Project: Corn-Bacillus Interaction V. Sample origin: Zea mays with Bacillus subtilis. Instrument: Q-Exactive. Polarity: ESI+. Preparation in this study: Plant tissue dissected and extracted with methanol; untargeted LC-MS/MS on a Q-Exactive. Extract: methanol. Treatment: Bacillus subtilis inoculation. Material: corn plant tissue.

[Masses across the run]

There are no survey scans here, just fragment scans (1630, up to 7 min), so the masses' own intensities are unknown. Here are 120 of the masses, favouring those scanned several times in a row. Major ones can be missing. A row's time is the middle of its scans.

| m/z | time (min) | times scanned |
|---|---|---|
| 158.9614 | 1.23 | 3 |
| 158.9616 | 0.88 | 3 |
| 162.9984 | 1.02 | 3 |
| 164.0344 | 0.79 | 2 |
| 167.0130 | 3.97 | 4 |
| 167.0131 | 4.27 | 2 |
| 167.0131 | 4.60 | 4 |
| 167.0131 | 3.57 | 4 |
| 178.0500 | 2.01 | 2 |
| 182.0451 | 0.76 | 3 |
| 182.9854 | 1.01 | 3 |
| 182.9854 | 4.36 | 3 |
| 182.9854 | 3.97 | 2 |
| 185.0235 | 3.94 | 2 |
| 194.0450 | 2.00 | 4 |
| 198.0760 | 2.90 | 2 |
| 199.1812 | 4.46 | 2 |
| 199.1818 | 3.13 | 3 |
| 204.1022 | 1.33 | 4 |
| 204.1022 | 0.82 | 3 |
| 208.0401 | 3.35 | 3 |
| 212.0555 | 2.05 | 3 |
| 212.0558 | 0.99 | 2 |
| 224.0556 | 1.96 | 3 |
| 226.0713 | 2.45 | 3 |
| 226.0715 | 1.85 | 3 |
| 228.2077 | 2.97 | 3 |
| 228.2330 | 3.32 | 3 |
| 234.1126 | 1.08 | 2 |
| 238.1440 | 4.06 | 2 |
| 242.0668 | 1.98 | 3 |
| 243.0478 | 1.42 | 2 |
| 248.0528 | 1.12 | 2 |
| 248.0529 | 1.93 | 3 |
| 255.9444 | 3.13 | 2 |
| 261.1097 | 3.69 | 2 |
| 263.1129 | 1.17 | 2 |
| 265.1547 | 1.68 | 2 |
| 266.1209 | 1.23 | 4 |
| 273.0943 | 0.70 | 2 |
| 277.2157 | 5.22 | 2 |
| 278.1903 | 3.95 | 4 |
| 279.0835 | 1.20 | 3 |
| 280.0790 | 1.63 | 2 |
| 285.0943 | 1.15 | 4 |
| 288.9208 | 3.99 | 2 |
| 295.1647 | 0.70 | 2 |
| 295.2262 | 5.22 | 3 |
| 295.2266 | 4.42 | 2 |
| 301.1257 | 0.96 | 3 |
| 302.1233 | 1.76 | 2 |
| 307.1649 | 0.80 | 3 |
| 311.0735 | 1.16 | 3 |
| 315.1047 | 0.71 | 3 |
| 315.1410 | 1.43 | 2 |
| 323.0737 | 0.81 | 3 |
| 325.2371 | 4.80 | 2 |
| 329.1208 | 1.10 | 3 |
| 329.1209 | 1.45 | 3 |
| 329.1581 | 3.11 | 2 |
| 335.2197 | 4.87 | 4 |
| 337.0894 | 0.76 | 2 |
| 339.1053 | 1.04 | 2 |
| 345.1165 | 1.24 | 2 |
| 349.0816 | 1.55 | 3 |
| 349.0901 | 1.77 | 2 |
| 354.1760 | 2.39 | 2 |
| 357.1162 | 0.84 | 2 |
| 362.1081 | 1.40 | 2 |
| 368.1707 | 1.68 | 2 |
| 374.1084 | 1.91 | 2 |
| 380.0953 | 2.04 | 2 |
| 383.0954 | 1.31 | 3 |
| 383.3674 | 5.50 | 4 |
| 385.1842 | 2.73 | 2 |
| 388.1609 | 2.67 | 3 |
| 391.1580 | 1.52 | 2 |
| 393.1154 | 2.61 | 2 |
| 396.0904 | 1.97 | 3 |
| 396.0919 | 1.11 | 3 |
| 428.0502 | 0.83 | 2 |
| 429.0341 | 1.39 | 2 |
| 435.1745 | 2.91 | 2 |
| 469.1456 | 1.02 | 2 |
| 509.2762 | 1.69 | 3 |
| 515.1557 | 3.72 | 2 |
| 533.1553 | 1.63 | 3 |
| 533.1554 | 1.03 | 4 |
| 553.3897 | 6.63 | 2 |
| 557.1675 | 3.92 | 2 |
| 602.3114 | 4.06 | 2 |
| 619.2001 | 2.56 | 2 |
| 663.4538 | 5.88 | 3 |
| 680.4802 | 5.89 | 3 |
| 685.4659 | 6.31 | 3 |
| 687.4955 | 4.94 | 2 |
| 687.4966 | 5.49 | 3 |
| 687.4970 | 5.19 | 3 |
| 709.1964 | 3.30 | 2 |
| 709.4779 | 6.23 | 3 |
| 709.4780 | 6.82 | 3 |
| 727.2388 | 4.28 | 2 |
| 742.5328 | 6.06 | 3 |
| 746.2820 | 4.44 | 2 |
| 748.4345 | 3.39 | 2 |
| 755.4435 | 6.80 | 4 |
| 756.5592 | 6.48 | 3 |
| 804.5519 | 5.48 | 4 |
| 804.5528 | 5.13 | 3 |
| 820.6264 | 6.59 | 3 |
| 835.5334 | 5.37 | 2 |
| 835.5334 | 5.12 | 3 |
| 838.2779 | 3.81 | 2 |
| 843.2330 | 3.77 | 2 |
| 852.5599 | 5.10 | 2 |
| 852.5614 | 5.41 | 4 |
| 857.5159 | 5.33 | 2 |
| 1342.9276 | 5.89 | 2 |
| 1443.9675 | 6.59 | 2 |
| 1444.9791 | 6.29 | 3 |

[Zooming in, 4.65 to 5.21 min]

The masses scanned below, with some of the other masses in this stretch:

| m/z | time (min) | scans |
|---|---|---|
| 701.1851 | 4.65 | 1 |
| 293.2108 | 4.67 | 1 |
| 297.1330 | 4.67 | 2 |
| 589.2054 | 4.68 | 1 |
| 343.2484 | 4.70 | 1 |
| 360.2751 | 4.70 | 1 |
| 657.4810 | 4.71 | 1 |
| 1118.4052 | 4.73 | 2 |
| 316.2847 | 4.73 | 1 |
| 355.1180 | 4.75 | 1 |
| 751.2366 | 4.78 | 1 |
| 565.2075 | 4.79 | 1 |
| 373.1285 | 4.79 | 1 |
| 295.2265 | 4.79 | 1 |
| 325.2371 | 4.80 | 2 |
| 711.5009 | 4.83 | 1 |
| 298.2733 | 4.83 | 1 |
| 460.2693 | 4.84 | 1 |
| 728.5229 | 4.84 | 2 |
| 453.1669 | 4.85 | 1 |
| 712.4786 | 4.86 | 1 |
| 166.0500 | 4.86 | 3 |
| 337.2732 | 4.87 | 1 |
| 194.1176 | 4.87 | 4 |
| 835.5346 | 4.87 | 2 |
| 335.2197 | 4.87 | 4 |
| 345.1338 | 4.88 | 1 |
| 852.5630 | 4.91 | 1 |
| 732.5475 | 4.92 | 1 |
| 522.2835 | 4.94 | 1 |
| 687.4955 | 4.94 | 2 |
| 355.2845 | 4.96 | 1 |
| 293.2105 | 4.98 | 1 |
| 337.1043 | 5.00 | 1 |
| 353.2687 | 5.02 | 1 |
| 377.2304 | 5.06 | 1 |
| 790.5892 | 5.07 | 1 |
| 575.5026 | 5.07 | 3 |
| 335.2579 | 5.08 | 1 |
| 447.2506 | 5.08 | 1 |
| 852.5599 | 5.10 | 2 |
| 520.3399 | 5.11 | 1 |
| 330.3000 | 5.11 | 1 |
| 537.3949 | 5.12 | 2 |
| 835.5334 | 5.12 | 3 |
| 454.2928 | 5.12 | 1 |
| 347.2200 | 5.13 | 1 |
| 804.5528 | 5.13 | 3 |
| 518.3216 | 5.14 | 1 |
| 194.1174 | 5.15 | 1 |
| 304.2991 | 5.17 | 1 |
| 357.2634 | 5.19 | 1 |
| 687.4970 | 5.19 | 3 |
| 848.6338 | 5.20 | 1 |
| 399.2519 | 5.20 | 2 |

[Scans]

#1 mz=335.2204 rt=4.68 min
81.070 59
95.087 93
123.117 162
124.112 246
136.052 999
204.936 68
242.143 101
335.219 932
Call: Fragments with one fitting formula: 124.112 C8H14N+, 123.117 C9H15+, 81.070 C6H9+. No formula scored well. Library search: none.

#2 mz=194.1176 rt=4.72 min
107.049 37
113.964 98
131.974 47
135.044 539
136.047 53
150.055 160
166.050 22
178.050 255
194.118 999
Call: Neutral losses: C3H9N to 135.044. Likely formula C11H15NO2 ([M+H]+, ion C11H16NO2+).

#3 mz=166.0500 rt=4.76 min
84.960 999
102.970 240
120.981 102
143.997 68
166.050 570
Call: Likely calcium adduct ion: CaC2H12N3O3+.

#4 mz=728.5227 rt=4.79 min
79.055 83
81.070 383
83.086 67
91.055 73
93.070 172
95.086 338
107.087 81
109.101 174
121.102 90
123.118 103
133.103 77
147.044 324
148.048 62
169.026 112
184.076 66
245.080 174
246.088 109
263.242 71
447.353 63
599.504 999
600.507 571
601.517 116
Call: Best ion formula, uncertain: C40H75NO8P+.
Candidates for C40H71O8P [M+NH4]+, with the chance of each: CCCCCC=CCC=CCCCCCCCC(=O)OCC(COP(=O)(O)OC)OC(=O)CCCCCCCC=CCC=CCCCCC (0.13); something else (0.87)

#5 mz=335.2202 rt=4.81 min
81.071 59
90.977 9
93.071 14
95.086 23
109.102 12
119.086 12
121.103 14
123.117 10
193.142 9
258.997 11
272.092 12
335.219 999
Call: Likely formula C18H32O4 ([M+Na]+, ion C18H32NaO4+). A better scan would help confirm this.

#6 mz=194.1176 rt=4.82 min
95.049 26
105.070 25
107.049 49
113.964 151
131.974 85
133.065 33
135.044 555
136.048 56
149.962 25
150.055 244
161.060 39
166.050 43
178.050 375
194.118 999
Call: Neutral losses: C3H9N to 135.044. Peaks explained: 150.055 C8H8NO2+, 135.044 C8H7O2+. Likely formula C11H15NO2 ([M+H]+, ion C11H16NO2+).

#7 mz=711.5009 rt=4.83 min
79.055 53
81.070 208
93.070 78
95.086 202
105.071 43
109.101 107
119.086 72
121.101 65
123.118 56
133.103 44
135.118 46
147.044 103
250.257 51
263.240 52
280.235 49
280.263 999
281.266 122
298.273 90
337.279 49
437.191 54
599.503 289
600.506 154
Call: Best ion formula, uncertain: C40H72O8P+. A better scan would help confirm this. Much of the strong signal is not assigned to this ion.

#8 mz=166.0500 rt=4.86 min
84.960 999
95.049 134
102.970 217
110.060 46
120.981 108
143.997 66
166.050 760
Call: Likely calcium adduct ion: CaC2H12N3O3+.

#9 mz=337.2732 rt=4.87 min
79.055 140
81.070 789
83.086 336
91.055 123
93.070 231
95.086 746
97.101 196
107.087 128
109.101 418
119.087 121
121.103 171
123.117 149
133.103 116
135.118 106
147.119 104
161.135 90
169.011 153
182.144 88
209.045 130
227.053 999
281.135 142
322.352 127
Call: Fragments with one fitting formula: 109.101 C8H13+, 95.086 C7H11+, 93.070 C7H9+, 83.086 C6H11+, 81.070 C6H9+. No formula scored well. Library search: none.

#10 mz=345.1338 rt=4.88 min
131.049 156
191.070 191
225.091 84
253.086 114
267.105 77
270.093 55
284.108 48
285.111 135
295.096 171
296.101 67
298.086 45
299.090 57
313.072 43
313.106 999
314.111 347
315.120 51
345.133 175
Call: Fragment formulas: 313.106 C18H17O5+, 295.096 C18H15O4+, 191.070 C11H11O3+. Ion formula C19H21O6+; adduct and structure open.

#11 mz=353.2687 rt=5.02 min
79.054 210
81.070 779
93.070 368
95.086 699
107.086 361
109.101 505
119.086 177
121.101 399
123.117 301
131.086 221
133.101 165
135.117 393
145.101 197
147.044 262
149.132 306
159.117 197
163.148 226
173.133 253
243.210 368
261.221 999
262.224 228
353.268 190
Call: Tentatively the lipid MG 18:3 (C21H36O4, [M+H]+).

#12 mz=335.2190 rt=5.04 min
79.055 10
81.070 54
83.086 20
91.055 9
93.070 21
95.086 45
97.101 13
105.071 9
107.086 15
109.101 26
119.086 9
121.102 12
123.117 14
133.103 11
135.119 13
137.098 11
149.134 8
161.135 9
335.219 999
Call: Peaks explained: 109.101 C8H13+, 107.086 C8H11+, 95.086 C7H11+, 93.070 C7H9+, 83.086 C6H11+, 81.070 C6H9+. Likely formula C18H32O4 ([M+Na]+, ion C18H32NaO4+).

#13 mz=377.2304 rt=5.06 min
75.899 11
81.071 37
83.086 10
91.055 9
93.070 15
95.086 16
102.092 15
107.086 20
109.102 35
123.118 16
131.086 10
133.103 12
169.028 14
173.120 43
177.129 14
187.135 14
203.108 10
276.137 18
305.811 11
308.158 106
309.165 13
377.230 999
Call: Best ion formula, uncertain: C20H34NaO5+.

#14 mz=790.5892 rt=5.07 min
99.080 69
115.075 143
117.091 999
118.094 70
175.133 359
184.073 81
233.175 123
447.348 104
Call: Assigned product ions: 233.175 C12H25O4+, 175.133 C9H19O3+, 117.091 C6H13O2+, 115.075 C6H11O2+. Likely CC(O)COC(C)COC(C)COC(C)COC(C)COC(C)COC(C)COC(C)COC(C)COC(C)COC(C)COC(C)COC(C)CO (C39H80O14, [M+NH4]+). Class: Organooxygen compounds.
Candidates for C39H80O14 [M+NH4]+, with the chance of each: CC(O)COC(C)COC(C)COC(C)COC(C)COC(C)COC(C)COC(C)COC(C)COC(C)COC(C)COC(C)COC(C)CO (0.75); something else (0.25)

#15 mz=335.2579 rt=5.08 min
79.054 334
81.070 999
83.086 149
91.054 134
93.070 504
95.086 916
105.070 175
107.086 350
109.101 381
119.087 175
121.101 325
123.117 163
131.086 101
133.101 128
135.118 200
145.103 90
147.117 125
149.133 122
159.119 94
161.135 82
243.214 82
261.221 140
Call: Elutes with scan 11, and together they fit one molecule, C21H36O4, as [M+H]+ there and [M+H-H2O]+ here. That would make the ion C21H35O3+.

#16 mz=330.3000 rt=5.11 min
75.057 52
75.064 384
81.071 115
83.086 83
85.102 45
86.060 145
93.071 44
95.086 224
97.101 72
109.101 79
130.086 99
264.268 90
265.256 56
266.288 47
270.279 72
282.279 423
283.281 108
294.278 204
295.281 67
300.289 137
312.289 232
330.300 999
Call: Assigned product ions: 312.289 C19H38NO2+, 282.279 C18H36NO+. Ion formula C19H40NO3+; adduct and structure open.

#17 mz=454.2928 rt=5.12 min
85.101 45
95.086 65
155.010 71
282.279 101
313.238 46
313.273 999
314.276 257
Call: LPE 16:0, C21H44NO7P, [M+H]+; lysophosphatidylethanolamine by its class-specific fragments. Branching and the place of the chain on the backbone are not determined.

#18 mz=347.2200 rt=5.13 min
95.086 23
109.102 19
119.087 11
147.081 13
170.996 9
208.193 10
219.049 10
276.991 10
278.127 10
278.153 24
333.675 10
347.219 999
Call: Ion formula C19H32NaO4+; adduct and structure open. A better scan would help confirm this.

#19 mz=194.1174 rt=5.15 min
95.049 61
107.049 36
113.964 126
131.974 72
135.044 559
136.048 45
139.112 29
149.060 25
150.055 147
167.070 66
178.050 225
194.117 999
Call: Neutral losses: C3H9N to 135.044. Assigned product ions: 150.055 C8H8NO2+, 135.044 C8H7O2+, 95.049 C6H7O+. Likely formula C11H15NO2 ([M+H]+, ion C11H16NO2+).

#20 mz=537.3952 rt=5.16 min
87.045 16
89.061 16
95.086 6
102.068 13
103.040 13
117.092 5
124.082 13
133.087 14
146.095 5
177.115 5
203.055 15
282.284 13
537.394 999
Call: Best ion formula, uncertain: C35H53O4+. A better scan would help confirm this.

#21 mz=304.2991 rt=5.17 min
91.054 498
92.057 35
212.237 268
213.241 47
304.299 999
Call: Tentatively Benzododecinium, CCCCCCCCCCCC[N+](C)(C)Cc1ccccc1 or a related isomer (C21H38N, [M]+). Class: Benzene and substituted derivatives.

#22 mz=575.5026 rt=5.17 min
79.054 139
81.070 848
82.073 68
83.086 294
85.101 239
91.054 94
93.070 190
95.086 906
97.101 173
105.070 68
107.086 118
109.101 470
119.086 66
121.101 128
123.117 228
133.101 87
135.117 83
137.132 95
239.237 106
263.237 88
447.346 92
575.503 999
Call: Fragments with one fitting formula: 109.101 C8H13+, 95.086 C7H11+, 85.101 C6H13+, 83.086 C6H11+, 81.070 C6H9+. Tentative formulas, best first: C37H67O4+, score 0.85. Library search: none.

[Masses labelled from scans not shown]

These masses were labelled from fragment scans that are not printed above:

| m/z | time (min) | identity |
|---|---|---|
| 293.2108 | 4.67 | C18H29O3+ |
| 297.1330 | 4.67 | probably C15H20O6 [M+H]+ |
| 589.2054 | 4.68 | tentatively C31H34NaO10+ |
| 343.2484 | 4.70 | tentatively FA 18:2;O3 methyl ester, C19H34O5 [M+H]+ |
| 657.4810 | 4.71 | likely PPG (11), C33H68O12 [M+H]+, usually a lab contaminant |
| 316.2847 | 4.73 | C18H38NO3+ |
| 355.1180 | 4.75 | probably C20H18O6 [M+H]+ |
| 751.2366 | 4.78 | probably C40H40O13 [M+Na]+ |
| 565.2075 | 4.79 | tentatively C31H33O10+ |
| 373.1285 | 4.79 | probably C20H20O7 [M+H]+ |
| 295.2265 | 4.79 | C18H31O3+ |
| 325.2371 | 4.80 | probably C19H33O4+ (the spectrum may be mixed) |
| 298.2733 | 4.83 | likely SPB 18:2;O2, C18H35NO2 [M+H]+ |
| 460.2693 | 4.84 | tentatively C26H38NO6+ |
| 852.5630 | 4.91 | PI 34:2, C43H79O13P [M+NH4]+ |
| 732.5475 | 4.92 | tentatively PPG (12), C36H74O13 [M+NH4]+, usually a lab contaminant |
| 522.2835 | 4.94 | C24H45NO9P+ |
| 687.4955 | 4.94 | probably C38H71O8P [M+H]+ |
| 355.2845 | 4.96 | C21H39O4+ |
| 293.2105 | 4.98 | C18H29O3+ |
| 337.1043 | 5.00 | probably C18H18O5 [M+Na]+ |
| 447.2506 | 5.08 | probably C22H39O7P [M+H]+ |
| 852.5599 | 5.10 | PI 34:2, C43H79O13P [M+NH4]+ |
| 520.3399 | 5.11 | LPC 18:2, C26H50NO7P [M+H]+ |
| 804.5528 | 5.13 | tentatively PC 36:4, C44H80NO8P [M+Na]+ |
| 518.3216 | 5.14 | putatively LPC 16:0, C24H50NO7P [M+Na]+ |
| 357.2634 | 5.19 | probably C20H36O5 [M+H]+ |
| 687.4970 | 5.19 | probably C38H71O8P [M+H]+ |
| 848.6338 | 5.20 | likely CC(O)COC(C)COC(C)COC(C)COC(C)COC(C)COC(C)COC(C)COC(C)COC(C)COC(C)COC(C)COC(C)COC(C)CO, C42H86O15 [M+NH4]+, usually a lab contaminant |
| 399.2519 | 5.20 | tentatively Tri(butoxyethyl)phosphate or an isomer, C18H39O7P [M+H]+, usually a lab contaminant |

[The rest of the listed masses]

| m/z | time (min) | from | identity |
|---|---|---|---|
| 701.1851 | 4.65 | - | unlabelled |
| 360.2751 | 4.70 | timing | probably [M+NH4]+ of the molecule that gives 343.2484 (tentatively FA 18:2;O3 methyl ester) |
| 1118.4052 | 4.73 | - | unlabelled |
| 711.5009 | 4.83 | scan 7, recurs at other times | tentatively C40H72O8P+ (the spectrum may be mixed) (perhaps background, or a peak's tail) |
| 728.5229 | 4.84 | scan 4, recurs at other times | tentatively C40H75NO8P+ (perhaps background, or a peak's tail) |
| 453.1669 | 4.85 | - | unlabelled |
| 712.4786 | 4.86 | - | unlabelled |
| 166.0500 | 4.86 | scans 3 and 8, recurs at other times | probably a calcium adduct ion (perhaps background, or a peak's tail) |
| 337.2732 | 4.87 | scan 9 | unlabelled |
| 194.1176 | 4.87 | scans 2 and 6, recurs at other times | probably C11H15NO2 [M+H]+ (perhaps background, or a peak's tail) |
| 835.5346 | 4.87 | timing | probably [M+H]+ of the molecule that gives 852.5630 (PI 34:2) |
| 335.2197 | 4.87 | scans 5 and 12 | probably C18H32O4 [M+Na]+ |
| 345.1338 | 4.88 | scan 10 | C19H21O6+ |
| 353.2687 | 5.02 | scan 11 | tentatively MG 18:3, C21H36O4 [M+H]+ |
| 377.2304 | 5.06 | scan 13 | tentatively C20H34NaO5+ |
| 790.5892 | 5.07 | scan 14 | likely CC(O)COC(C)COC(C)COC(C)COC(C)COC(C)COC(C)COC(C)COC(C)COC(C)COC(C)COC(C)COC(C)CO, C39H80O14 [M+NH4]+, usually a lab contaminant |
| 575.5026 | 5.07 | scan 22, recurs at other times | unlabelled (perhaps background, or a peak's tail) |
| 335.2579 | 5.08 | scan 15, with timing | probably [M+H-H2O]+ of the molecule that gives 353.2687 (tentatively MG 18:3) |
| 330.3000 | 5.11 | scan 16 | C19H40NO3+ |
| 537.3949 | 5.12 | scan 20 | tentatively C35H53O4+ |
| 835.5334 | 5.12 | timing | probably [M+H]+ of the molecule that gives 852.5599 (PI 34:2) |
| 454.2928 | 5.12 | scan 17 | LPE 16:0, C21H44NO7P [M+H]+ |
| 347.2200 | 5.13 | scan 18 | probably C19H32NaO4+ |
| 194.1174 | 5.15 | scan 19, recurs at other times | probably C11H15NO2 [M+H]+ (perhaps background, or a peak's tail) |
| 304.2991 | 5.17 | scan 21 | tentatively Benzododecinium or an isomer, C21H38N [M]+, usually a lab contaminant |

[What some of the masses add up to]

- At 4.70 min, 2 masses probably come from one molecule, tentatively FA 18:2;O3 methyl ester (C19H34O5): 343.2484 [M+H]+ and 360.2751 [M+NH4]+.
- At 4.91 min, 2 masses probably come from one molecule, PI 34:2 (C43H79O13P): 852.5630 [M+NH4]+ and 835.5346 [M+H]+.
- At 5.02 min, 2 masses probably come from one molecule, tentatively MG 18:3 (C21H36O4): 353.2687 [M+H]+ and 335.2579 [M+H-H2O]+.
- At 5.10 min, 2 masses probably come from one molecule, PI 34:2 (C43H79O13P): 852.5599 [M+NH4]+ and 835.5334 [M+H]+.